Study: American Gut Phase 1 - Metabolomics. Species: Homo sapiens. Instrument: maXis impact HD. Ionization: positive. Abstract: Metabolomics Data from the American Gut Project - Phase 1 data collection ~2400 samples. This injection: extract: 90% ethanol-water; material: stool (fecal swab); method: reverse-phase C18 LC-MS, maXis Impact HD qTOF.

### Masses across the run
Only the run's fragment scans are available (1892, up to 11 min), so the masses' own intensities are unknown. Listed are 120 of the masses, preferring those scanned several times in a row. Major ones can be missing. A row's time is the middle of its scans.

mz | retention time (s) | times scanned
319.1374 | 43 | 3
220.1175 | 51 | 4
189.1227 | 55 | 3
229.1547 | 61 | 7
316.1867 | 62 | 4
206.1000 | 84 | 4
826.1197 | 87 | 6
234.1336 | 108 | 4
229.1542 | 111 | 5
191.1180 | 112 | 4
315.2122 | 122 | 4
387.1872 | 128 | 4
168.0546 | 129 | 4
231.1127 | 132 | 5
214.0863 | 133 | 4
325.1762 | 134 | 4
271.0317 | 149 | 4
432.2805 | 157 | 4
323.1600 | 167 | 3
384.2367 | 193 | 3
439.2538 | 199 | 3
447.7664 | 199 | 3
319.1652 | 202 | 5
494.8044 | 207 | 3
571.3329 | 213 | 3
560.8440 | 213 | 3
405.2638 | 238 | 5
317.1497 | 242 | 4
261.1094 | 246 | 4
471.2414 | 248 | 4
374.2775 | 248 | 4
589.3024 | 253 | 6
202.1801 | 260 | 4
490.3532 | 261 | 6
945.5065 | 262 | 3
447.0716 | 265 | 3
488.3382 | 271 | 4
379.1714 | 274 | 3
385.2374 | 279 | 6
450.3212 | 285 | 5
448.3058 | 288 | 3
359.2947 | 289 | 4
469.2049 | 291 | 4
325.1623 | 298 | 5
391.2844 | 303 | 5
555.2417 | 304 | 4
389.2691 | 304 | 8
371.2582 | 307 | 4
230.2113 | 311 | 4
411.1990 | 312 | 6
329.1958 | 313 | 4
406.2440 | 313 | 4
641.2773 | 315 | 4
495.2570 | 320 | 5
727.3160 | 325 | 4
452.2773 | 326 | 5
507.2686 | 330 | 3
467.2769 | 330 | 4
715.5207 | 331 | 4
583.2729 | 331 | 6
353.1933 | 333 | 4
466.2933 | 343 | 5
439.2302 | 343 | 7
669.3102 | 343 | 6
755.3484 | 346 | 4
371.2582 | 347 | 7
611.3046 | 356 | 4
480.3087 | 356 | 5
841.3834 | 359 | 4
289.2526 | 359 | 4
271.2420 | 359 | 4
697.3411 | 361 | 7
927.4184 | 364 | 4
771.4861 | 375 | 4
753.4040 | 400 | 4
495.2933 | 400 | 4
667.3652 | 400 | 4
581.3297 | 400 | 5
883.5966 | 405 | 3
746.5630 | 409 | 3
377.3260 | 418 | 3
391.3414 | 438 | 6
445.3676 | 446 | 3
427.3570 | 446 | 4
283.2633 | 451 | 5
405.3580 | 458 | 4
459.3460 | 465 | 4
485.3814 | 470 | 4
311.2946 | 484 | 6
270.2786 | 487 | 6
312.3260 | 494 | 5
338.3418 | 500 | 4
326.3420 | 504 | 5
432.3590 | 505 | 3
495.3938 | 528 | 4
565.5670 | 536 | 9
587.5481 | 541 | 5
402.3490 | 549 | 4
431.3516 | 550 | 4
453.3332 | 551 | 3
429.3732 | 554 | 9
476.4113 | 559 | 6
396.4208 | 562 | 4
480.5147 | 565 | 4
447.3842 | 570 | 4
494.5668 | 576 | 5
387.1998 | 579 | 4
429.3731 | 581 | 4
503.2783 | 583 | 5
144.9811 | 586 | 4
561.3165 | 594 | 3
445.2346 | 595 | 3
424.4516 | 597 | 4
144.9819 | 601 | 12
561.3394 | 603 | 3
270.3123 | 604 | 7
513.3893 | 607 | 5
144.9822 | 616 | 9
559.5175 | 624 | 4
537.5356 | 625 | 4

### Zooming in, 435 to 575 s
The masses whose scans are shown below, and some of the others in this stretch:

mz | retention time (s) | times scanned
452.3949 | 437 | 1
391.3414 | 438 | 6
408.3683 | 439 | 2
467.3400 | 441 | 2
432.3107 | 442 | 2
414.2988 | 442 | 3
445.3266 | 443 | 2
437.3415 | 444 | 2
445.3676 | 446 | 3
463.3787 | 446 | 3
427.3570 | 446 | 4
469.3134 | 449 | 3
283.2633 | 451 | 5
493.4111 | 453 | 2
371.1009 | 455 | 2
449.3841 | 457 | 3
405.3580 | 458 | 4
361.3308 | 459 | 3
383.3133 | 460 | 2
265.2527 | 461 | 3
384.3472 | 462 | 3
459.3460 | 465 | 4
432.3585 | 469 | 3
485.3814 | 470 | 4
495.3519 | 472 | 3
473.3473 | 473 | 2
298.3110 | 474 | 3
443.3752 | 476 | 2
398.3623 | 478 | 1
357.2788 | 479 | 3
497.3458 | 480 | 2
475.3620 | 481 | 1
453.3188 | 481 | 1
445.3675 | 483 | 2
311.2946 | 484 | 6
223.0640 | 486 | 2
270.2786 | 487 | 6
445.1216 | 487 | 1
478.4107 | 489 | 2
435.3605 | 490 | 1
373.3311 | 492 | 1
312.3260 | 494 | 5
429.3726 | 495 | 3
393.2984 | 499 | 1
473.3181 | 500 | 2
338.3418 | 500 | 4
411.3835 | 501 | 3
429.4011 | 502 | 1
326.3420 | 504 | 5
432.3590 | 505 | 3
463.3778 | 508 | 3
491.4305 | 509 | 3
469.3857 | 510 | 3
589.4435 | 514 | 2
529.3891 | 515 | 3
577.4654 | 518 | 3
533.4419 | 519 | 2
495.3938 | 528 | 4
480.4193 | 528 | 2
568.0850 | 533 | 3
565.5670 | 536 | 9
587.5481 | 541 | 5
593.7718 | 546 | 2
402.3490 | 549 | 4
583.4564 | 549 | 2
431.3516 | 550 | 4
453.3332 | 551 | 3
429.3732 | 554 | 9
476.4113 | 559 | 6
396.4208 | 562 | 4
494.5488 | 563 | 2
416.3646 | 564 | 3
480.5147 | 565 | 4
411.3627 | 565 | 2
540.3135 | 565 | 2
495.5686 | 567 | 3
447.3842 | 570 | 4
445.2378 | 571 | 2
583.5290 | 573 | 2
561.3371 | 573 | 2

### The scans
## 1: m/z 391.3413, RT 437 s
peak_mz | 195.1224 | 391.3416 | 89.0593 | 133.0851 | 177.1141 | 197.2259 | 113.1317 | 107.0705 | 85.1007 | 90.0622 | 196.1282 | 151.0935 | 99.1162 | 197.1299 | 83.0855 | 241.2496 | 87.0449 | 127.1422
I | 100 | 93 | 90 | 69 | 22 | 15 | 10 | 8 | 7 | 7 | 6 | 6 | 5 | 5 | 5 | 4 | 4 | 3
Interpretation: Ion C22H47O5+, likely [M+H]+ of C22H46O5; structure open. Class: Organooxygen compounds.
Annotated peaks:
- 83.0855 C6H11+
- 85.1007 C6H13+
- 99.1162 C7H15+
- 107.0705 C4H11O3+
- 113.1317 C8H17+
- 195.1224 C8H19O5+
- 197.2259 C14H29+
- 391.3416 C22H47O5+ (precursor)
Ranked candidates for C22H46O5 [M+H]+:
- 2-[2-[2-(2-tetradecoxyethoxy)ethoxy]ethoxy]ethanol, CCCCCCCCCCCCCCOCCOCCOCCOCCO: 0.48
- none of these: 0.52

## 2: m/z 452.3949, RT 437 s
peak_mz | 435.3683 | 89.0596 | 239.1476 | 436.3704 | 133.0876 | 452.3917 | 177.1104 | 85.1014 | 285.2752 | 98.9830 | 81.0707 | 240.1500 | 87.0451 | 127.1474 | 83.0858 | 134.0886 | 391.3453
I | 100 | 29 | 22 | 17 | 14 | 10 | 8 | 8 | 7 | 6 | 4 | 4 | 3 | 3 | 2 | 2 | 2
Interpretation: Ion formula C24H54NO6+; adduct and structure open. This ion alone may not settle the call.
Annotated peaks:
- 81.0707 C6H9+
- 85.1014 C6H13+
- 435.3683 C24H51O6+
- 452.3917 C24H54NO6+ (precursor)

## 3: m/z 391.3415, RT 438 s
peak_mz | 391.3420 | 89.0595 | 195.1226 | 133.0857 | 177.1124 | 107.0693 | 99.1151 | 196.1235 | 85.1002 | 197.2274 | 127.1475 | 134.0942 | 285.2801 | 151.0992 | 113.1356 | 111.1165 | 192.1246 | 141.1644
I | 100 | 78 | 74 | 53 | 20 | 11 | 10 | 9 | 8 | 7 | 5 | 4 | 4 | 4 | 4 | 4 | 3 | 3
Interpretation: Ion C22H47O5+, likely [M+H]+ of C22H46O5; structure open. Class: Organooxygen compounds.
Annotated peaks:
- 111.1165 C8H15+
- 127.1475 C9H19+
- 195.1226 C8H19O5+
- 197.2274 C14H29+
- 391.3420 C22H47O5+ (precursor)
Ranked candidates for C22H46O5 [M+H]+:
- 2-[2-[2-(2-tetradecoxyethoxy)ethoxy]ethoxy]ethanol, CCCCCCCCCCCCCCOCCOCCOCCOCCO: 0.48
- none of these: 0.52

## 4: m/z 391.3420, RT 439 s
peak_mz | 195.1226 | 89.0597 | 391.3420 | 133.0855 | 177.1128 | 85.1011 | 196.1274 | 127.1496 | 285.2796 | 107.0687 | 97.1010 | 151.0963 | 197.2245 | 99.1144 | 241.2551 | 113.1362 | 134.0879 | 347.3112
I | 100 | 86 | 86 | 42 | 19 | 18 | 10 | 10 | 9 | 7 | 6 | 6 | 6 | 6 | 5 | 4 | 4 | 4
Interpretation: Ion C22H47O5+, likely [M+H]+ of C22H46O5; structure open. Class: Organooxygen compounds.
Annotated peaks:
- 85.1011 C6H13+
- 97.1010 C7H13+
- 151.0963 C6H15O4+
- 195.1226 C8H19O5+
- 285.2796 C18H37O2+
- 391.3420 C22H47O5+ (precursor)
Ranked candidates for C22H46O5 [M+H]+:
- 2-[2-[2-(2-tetradecoxyethoxy)ethoxy]ethoxy]ethanol, CCCCCCCCCCCCCCOCCOCCOCCOCCO: 0.48
- none of these: 0.52

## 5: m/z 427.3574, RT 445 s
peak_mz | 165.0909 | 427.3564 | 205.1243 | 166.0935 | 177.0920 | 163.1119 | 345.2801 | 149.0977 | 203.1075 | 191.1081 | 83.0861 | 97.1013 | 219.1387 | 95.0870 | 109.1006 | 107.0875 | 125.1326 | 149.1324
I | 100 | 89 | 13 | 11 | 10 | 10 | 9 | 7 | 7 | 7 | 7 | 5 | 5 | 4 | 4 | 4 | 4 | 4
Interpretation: Ion formula C29H47O2+; adduct and structure open. Class: Prenol lipids.
Annotated peaks:
- 83.0861 C6H11+
- 97.1013 C7H13+
- 109.1006 C8H13+
- 125.1326 C9H17+
- 163.1119 C11H15O+
- 165.0909 C10H13O2+
- 177.0920 C11H13O2+
- 203.1075 C13H15O2+
- 219.1387 C14H19O2+
- 427.3564 C29H47O2+ (precursor)
Ranked candidates for C29H46O2 [M+H]+:
- CC(C)=CCCC(C)=CCCC(C)CCCC1(C)CCc2c(C)c(O)c(C)c(C)c2O1: 0.35
- none of these: 0.65

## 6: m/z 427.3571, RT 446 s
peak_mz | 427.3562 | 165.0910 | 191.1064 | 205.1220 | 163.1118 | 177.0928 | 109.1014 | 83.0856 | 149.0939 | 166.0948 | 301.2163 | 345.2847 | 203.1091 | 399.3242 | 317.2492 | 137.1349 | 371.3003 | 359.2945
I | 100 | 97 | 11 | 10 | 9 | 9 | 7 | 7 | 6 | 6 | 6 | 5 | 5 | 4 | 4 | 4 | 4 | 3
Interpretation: Ion C29H47O2+, likely [M+H]+ of C29H46O2; structure open. Class: Prenol lipids.
Annotated peaks:
- 83.0856 C6H11+
- 109.1014 C8H13+
- 163.1118 C11H15O+
- 165.0910 C10H13O2+
- 191.1064 C12H15O2+
- 205.1220 C13H17O2+
- 301.2163 C20H29O2+
- 427.3562 C29H47O2+ (precursor)

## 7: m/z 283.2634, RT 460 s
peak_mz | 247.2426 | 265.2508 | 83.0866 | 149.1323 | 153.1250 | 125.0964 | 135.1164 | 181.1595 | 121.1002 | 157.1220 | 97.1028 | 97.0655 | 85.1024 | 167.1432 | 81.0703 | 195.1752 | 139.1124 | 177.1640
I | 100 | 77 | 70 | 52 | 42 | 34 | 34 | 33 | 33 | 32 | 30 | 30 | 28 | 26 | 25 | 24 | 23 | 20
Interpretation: Ion formula C18H35O2+; adduct and structure open.
Annotated peaks:
- 81.0703 C6H9+
- 97.0655 C6H9O+
- 125.0964 C8H13O+
- 135.1164 C10H15+
- 139.1124 C9H15O+
- 149.1323 C11H17+
- 157.1220 C9H17O2+
- 167.1432 C11H19O+
- 181.1595 C12H21O+
- 195.1752 C13H23O+
- 247.2426 C18H31+

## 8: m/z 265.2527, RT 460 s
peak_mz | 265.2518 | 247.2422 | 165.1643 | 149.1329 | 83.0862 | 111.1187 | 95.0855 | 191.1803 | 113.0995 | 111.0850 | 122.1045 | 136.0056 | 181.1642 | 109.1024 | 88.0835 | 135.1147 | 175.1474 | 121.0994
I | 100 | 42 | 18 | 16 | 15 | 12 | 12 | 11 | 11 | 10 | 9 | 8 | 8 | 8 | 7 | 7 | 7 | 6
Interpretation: Ion formula C18H33O+; adduct and structure open.
Annotated peaks:
- 83.0862 C6H11+
- 95.0855 C7H11+
- 149.1329 C11H17+
- 165.1643 C12H21+
- 191.1803 C14H23+
- 247.2422 C18H31+
- 265.2518 C18H33O+ (precursor)

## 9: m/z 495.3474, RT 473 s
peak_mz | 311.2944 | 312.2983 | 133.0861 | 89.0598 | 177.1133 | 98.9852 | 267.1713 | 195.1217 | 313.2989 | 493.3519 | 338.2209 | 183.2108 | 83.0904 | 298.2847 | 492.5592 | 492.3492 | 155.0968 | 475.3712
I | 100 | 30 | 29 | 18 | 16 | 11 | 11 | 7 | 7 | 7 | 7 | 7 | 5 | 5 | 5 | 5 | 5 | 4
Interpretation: Best ion formula, uncertain: C32H47O4+. This scan alone may not settle the call.
Annotated peaks:
- 183.2108 C13H27+
- 311.2944 C20H39O2+

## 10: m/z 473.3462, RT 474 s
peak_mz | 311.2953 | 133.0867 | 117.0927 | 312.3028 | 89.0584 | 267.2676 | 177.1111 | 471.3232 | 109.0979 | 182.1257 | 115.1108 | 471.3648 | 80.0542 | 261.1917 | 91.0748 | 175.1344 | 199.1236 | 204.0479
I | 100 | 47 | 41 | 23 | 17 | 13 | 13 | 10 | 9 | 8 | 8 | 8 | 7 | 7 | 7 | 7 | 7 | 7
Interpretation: Best ion formula, uncertain: C26H49O7+. This scan alone may not settle the call.
Annotated peaks:
- 91.0748 C4H11O2+
- 267.2676 C18H35O+
- 311.2953 C20H39O2+
Ranked candidates for C26H48O7 [M+H]+:
- 2,2-dicyclohexyl-1,4,7,10,13,16,19-heptaoxacyclohenicosane, C1CCC(C2(C3CCCCC3)COCCOCCOCCOCCOCCOCCO2)CC1: 0.24
- none of these: 0.76

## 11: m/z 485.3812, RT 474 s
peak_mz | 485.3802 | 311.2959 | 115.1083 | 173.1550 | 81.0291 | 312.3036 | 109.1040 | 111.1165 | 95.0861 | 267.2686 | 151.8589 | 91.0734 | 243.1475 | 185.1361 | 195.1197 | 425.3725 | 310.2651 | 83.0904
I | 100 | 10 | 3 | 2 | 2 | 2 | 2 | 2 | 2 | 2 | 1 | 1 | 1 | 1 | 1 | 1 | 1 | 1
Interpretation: Best ion formula, uncertain: C26H54NaO6+. This ion alone may not settle the call.

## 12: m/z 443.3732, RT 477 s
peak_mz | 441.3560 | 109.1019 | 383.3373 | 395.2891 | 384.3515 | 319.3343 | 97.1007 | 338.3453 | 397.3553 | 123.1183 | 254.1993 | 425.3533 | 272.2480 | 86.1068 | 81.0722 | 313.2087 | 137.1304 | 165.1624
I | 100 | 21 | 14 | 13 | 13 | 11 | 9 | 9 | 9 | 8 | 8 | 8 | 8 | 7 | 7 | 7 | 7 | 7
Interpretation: Best ion formula, uncertain: C26H51O5+.

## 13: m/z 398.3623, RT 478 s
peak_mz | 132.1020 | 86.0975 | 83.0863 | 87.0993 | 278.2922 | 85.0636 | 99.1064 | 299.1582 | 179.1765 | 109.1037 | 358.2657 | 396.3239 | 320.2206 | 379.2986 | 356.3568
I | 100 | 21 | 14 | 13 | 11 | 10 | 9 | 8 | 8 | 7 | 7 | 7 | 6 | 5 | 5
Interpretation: Ion C24H48NO3+, likely [M+H]+ of C24H47NO3; structure open. This scan alone may not settle the call.
Annotated peaks:
- 83.0863 C6H11+
- 132.1020 C6H14NO2+
Ranked candidates for C24H47NO3 [M+H]+:
- 4-methyl-2-(octadecanoylamino)pentanoic acid, CCCCCCCCCCCCCCCCCC(=O)NC(CC(C)C)C(=O)O: 0.28
- 2-(octadecanoylamino)hexanoic acid, CCCCCCCCCCCCCCCCCC(=O)NC(CCCC)C(=O)O: 0.16
- none of these: 0.56

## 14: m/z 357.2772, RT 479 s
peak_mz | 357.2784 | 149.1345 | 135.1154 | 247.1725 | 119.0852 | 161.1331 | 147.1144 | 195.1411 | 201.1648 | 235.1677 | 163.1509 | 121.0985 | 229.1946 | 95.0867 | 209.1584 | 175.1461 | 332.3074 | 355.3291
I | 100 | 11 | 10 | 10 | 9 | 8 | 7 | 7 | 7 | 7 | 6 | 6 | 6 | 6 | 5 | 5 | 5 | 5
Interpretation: Fragments with one fitting formula: 119.0852 C9H11+.

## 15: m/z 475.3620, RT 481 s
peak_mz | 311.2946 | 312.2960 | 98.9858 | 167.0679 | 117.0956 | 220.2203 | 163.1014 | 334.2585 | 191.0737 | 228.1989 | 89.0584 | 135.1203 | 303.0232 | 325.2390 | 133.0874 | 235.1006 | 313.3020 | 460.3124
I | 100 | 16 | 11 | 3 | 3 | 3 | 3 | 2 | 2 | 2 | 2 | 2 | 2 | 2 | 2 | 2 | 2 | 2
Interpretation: Best ion formula, uncertain: C26H51O7+. This scan alone may not settle the call.
Annotated peaks:
- 311.2946 C20H39O2+

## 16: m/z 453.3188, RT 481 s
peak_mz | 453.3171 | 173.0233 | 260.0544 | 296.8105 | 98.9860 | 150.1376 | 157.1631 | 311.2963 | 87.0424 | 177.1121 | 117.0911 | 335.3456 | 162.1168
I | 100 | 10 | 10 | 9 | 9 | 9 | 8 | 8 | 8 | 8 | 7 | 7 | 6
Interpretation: Best ion formula, uncertain: C24H46NaO6+. This scan alone may not settle the call.

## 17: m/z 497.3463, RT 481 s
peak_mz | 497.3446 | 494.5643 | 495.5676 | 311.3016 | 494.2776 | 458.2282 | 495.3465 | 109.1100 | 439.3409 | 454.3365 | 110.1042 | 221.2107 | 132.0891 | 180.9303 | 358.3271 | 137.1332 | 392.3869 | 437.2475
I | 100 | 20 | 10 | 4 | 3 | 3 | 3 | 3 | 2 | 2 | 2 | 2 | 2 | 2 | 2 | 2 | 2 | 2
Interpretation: Best ion formula, uncertain: C28H49O7+. This scan alone may not settle the call.

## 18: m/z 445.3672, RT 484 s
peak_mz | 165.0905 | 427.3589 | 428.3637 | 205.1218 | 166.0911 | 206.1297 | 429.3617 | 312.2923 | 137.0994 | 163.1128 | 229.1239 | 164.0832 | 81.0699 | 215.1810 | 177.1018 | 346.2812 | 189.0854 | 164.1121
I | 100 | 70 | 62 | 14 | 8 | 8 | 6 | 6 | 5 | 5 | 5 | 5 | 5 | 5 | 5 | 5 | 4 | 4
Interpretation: Ion C29H49O3+, likely [M+H]+ of C29H48O3; structure open.

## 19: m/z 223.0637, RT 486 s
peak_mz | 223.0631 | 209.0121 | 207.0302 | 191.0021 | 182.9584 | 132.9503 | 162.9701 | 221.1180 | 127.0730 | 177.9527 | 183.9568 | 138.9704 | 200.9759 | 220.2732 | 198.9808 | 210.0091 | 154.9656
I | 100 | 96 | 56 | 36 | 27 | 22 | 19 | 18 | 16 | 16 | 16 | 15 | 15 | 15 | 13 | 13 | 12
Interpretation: Reads as siloxane background ion. This scan alone may not settle the call.

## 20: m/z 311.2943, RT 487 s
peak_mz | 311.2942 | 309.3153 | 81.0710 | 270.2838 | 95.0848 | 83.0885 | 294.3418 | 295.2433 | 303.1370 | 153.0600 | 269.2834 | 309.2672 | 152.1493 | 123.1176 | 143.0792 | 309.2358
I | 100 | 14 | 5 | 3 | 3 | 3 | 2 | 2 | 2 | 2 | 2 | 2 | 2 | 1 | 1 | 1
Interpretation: Ion formula C20H39O2+; adduct and structure open. This scan alone may not settle the call.

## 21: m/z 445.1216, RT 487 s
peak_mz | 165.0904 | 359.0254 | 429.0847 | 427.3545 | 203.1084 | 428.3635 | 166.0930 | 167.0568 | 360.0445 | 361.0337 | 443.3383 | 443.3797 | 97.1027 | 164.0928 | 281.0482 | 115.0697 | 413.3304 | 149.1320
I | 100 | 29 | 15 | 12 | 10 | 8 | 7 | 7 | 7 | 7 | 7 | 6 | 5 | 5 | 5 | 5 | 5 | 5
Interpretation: Fragments with one fitting formula: 167.0568 C6H7N4O2+, 164.0928 C7H10N5+.

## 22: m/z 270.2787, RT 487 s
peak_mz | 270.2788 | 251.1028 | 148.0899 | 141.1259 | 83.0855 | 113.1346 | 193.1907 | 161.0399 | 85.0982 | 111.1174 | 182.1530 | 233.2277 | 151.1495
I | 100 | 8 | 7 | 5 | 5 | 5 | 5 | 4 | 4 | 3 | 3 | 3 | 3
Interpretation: Best ion formula, uncertain: C17H36NO+. This scan alone may not settle the call.

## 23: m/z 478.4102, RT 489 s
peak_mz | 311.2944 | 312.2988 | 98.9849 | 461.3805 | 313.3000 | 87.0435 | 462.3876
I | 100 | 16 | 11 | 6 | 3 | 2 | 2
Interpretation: Ion formula C26H56NO6+; adduct and structure open. Some main peaks are unassigned, so the spectrum may be mixed.

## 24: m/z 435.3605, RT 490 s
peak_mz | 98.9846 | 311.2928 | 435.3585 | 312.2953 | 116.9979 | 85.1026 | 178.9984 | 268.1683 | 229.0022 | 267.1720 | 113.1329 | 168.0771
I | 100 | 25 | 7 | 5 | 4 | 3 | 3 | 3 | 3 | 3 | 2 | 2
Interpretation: Tentatively didodecyl hydrogen phosphate, CCCCCCCCCCCCOP(=O)(O)OCCCCCCCCCCCC or a related isomer (C24H51O4P, [M+H]+). Class: Organic phosphoric acids and derivatives.
Annotated peaks:
- 98.9846 H4O4P+
- 435.3585 C24H52O4P+ (precursor)

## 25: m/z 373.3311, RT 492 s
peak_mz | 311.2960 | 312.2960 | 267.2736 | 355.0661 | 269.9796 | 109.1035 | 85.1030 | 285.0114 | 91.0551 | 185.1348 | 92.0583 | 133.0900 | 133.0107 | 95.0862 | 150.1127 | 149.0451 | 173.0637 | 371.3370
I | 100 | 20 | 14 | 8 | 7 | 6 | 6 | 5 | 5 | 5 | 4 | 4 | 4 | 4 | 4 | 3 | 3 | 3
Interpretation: Ion formula C22H45O4+; adduct and structure open. This scan alone may not settle the call.

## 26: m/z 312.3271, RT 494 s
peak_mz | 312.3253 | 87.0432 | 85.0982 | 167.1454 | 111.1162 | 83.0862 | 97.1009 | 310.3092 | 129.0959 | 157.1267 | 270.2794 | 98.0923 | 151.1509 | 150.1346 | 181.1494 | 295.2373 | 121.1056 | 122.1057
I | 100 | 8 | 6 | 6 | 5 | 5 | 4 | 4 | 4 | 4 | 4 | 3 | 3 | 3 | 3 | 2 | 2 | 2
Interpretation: Best ion formula, uncertain: C20H42NO+. This scan alone may not settle the call.

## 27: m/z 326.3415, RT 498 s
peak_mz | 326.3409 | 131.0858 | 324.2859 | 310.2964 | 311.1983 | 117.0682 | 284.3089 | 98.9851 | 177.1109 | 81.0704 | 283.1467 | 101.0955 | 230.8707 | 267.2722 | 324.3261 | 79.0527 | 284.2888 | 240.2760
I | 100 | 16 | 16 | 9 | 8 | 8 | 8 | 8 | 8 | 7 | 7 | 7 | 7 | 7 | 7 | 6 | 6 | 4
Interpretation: Best ion formula, uncertain: C21H44NO+. This scan alone may not settle the call.

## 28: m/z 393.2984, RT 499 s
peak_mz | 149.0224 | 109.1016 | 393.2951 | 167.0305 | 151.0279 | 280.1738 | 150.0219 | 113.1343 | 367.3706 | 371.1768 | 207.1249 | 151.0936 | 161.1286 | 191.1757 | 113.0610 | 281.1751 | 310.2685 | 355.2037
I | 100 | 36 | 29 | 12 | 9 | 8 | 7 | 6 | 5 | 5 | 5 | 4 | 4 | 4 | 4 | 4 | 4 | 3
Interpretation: Best ion formula, uncertain: C22H42NaO4+. This scan alone may not settle the call.

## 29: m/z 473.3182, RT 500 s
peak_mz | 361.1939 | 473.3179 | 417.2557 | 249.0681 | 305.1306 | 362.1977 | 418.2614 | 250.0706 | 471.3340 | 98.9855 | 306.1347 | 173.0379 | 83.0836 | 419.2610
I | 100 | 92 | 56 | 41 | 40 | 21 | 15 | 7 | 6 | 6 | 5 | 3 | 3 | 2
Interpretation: Ion C29H46O3P+, likely [M+H]+ of C29H45O3P; structure open. Class: Benzene and substituted derivatives.
Annotated peaks:
- 249.0681 C13H14O3P+
- 305.1306 C17H22O3P+
- 361.1939 C21H30O3P+
- 417.2557 C25H38O3P+
- 473.3179 C29H46O3P+ (precursor)
Ranked candidates for C29H45O3P [M+H]+:
- CC(C)(C)c1ccc(OP(C)(=O)Oc2ccc(C(C)(C)C)cc2C(C)(C)C)c(C(C)(C)C)c1: 0.25
- bis(2,4-ditert-butylphenyl) methyl phosphite, COP(Oc1ccc(C(C)(C)C)cc1C(C)(C)C)Oc1ccc(C(C)(C)C)cc1C(C)(C)C: 0.14
- Cc1cc(C(C)(C)C)c(OP(O)Oc2ccc(C(C)(C)C)cc2C(C)(C)C)c(C(C)(C)C)c1: 0.11
- none of these: 0.50

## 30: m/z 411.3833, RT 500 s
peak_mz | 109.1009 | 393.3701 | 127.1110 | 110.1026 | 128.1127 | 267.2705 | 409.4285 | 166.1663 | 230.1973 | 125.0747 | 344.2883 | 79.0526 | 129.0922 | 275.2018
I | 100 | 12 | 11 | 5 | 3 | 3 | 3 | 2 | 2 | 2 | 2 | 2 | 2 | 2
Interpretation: Ion formula C26H51O3+; adduct and structure open. This scan alone may not settle the call.
Annotated peaks:
- 109.1009 C8H13+
- 127.1110 C8H15O+
Ranked candidates for C26H50O3 [M+H]+:
- 4-(oxolan-2-yl)butan-2-yl octadecanoate, CCCCCCCCCCCCCCCCCC(=O)OC(C)CCC1CCCO1: 0.10
- octyl (Z,12R)-12-hydroxyoctadec-9-enoate, CCCCCCCCOC(=O)CCCCCCCC=CCC(O)CCCCCC: 0.03
- none of these: 0.87

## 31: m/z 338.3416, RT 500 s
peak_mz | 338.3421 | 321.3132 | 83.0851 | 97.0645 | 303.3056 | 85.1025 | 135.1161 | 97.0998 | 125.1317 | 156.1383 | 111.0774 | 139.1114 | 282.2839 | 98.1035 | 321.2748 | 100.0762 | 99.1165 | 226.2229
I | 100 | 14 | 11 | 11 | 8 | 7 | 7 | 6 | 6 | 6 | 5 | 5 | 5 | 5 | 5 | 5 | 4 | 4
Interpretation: Ion formula C22H44NO+; adduct and structure open.

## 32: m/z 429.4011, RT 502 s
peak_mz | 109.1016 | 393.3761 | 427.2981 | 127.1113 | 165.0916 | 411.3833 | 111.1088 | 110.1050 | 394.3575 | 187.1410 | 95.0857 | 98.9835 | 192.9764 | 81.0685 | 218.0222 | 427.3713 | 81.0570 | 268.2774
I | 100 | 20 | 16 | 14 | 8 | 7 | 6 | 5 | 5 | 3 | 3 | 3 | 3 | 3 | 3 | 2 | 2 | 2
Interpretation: Fragments with one fitting formula: 165.0916 C10H13O2+, 109.1016 C8H13+.

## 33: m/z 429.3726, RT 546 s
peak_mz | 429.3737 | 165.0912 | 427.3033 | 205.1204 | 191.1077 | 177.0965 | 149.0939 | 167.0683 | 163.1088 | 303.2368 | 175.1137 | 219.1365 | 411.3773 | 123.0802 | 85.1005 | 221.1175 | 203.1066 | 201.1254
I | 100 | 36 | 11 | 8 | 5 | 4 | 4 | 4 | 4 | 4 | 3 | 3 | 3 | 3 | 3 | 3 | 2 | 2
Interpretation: Ion formula C29H49O2+; adduct and structure open.
Annotated peaks:
- 85.1005 C6H13+
- 123.0802 C8H11O+
- 165.0912 C10H13O2+
- 191.1077 C12H15O2+
- 203.1066 C13H15O2+
- 429.3737 C29H49O2+ (precursor)

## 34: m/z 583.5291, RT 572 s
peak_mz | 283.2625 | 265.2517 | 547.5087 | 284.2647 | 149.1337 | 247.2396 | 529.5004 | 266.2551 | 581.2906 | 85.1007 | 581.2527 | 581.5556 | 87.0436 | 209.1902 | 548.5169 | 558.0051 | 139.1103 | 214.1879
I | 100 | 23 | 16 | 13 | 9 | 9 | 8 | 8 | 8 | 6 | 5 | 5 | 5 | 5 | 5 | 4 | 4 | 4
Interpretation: Ion C36H71O5+, likely [M+H]+ of C36H70O5; structure open.
Annotated peaks:
- 85.1007 C6H13+
- 87.0436 C4H7O2+
- 209.1902 C14H25O+
- 283.2625 C18H35O2+
- 547.5087 C36H67O3+
Ranked candidates for C36H70O5 [M+H]+:
- 12-(12-hydroxyoctadecanoyloxy)octadecanoic acid, CCCCCCC(O)CCCCCCCCCCC(=O)OC(CCCCCC)CCCCCCCCCCC(=O)O: 0.13
- 12-(7-hydroxyoctadecanoyloxy)octadecanoic acid, CCCCCCCCCCCC(O)CCCCCC(=O)OC(CCCCCC)CCCCCCCCCCC(=O)O: 0.06
- none of these: 0.81

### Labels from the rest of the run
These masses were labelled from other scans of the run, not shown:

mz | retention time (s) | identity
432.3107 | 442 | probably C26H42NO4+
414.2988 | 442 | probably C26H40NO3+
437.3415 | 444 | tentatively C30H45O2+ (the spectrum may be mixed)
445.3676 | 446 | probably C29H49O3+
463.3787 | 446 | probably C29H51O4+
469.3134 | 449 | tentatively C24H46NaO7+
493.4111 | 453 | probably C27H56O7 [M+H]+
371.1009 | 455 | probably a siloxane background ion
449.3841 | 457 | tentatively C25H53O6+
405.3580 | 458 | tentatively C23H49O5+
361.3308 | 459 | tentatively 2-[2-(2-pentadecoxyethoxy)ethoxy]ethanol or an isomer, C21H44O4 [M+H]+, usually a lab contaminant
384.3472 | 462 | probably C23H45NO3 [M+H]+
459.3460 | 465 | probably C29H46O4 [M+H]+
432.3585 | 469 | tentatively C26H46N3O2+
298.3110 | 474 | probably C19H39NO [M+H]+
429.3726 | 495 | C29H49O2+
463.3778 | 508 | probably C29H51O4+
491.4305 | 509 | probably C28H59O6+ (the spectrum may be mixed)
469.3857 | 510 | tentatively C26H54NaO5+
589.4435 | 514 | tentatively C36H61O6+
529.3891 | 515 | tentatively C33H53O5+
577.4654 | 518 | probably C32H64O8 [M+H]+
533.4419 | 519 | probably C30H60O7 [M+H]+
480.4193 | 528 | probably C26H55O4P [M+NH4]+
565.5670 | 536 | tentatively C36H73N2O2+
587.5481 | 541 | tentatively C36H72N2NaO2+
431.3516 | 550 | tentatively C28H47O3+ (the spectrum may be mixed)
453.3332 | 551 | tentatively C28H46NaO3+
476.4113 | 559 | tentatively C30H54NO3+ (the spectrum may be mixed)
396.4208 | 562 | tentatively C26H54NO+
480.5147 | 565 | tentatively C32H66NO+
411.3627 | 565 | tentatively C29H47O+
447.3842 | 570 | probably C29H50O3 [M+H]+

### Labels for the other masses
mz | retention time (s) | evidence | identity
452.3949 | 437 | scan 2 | probably C24H54NO6+
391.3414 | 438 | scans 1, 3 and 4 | probably C22H46O5 [M+H]+
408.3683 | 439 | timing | probably [M+NH4]+ of the molecule that gives 391.3414 (C22H46O5)
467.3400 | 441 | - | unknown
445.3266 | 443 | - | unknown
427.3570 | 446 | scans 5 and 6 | probably C29H46O2 [M+H]+
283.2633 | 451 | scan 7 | C18H35O2+
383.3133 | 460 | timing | probably [M+Na]+ of the molecule that gives 361.3308 (tentatively 2-[2-(2-pentadecoxyethoxy)ethoxy]ethanol or an isomer), usually a lab contaminant
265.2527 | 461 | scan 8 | C18H33O+
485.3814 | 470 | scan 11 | tentatively C26H54NaO6+
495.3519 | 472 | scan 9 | tentatively C32H47O4+
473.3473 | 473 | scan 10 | tentatively C26H49O7+
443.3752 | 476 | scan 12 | tentatively C26H51O5+
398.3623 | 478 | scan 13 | probably C24H47NO3 [M+H]+
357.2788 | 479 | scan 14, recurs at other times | unknown (perhaps background, or a peak's tail)
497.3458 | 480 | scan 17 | tentatively C28H49O7+
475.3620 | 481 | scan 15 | tentatively C26H51O7+
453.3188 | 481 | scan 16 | tentatively C24H46NaO6+
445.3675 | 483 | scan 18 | probably C29H48O3 [M+H]+
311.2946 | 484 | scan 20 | probably C20H39O2+
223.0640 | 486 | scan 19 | probably a siloxane background ion
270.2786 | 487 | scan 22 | tentatively C17H36NO+
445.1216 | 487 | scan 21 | unknown
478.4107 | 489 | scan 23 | probably C26H56NO6+ (the spectrum may be mixed)
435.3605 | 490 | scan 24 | tentatively didodecyl hydrogen phosphate or an isomer, C24H51O4P [M+H]+, usually a lab contaminant
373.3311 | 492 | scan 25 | probably C22H45O4+
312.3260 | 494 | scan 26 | tentatively C20H42NO+
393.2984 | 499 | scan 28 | tentatively C22H42NaO4+
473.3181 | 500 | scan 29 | probably C29H45O3P [M+H]+
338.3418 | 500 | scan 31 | probably C22H44NO+
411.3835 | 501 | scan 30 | probably C26H51O3+
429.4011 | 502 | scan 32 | unknown
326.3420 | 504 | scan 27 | tentatively C21H44NO+
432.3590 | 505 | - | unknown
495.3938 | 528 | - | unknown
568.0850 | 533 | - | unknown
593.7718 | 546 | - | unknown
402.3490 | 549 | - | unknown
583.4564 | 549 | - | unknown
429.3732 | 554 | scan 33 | C29H49O2+
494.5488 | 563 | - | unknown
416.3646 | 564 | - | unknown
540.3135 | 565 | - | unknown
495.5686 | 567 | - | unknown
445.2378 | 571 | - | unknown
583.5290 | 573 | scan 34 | probably C36H70O5 [M+H]+
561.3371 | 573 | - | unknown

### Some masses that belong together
- At 438 s, 2 masses probably come from one molecule, C22H46O5: 391.3414 [M+H]+ and 408.3683 [M+NH4]+.
- At 459 s, 2 masses probably come from one molecule, tentatively 2-[2-(2-pentadecoxyethoxy)ethoxy]ethanol or an isomer (C21H44O4), usually a lab contaminant: 361.3308 [M+H]+ and 383.3133 [M+Na]+.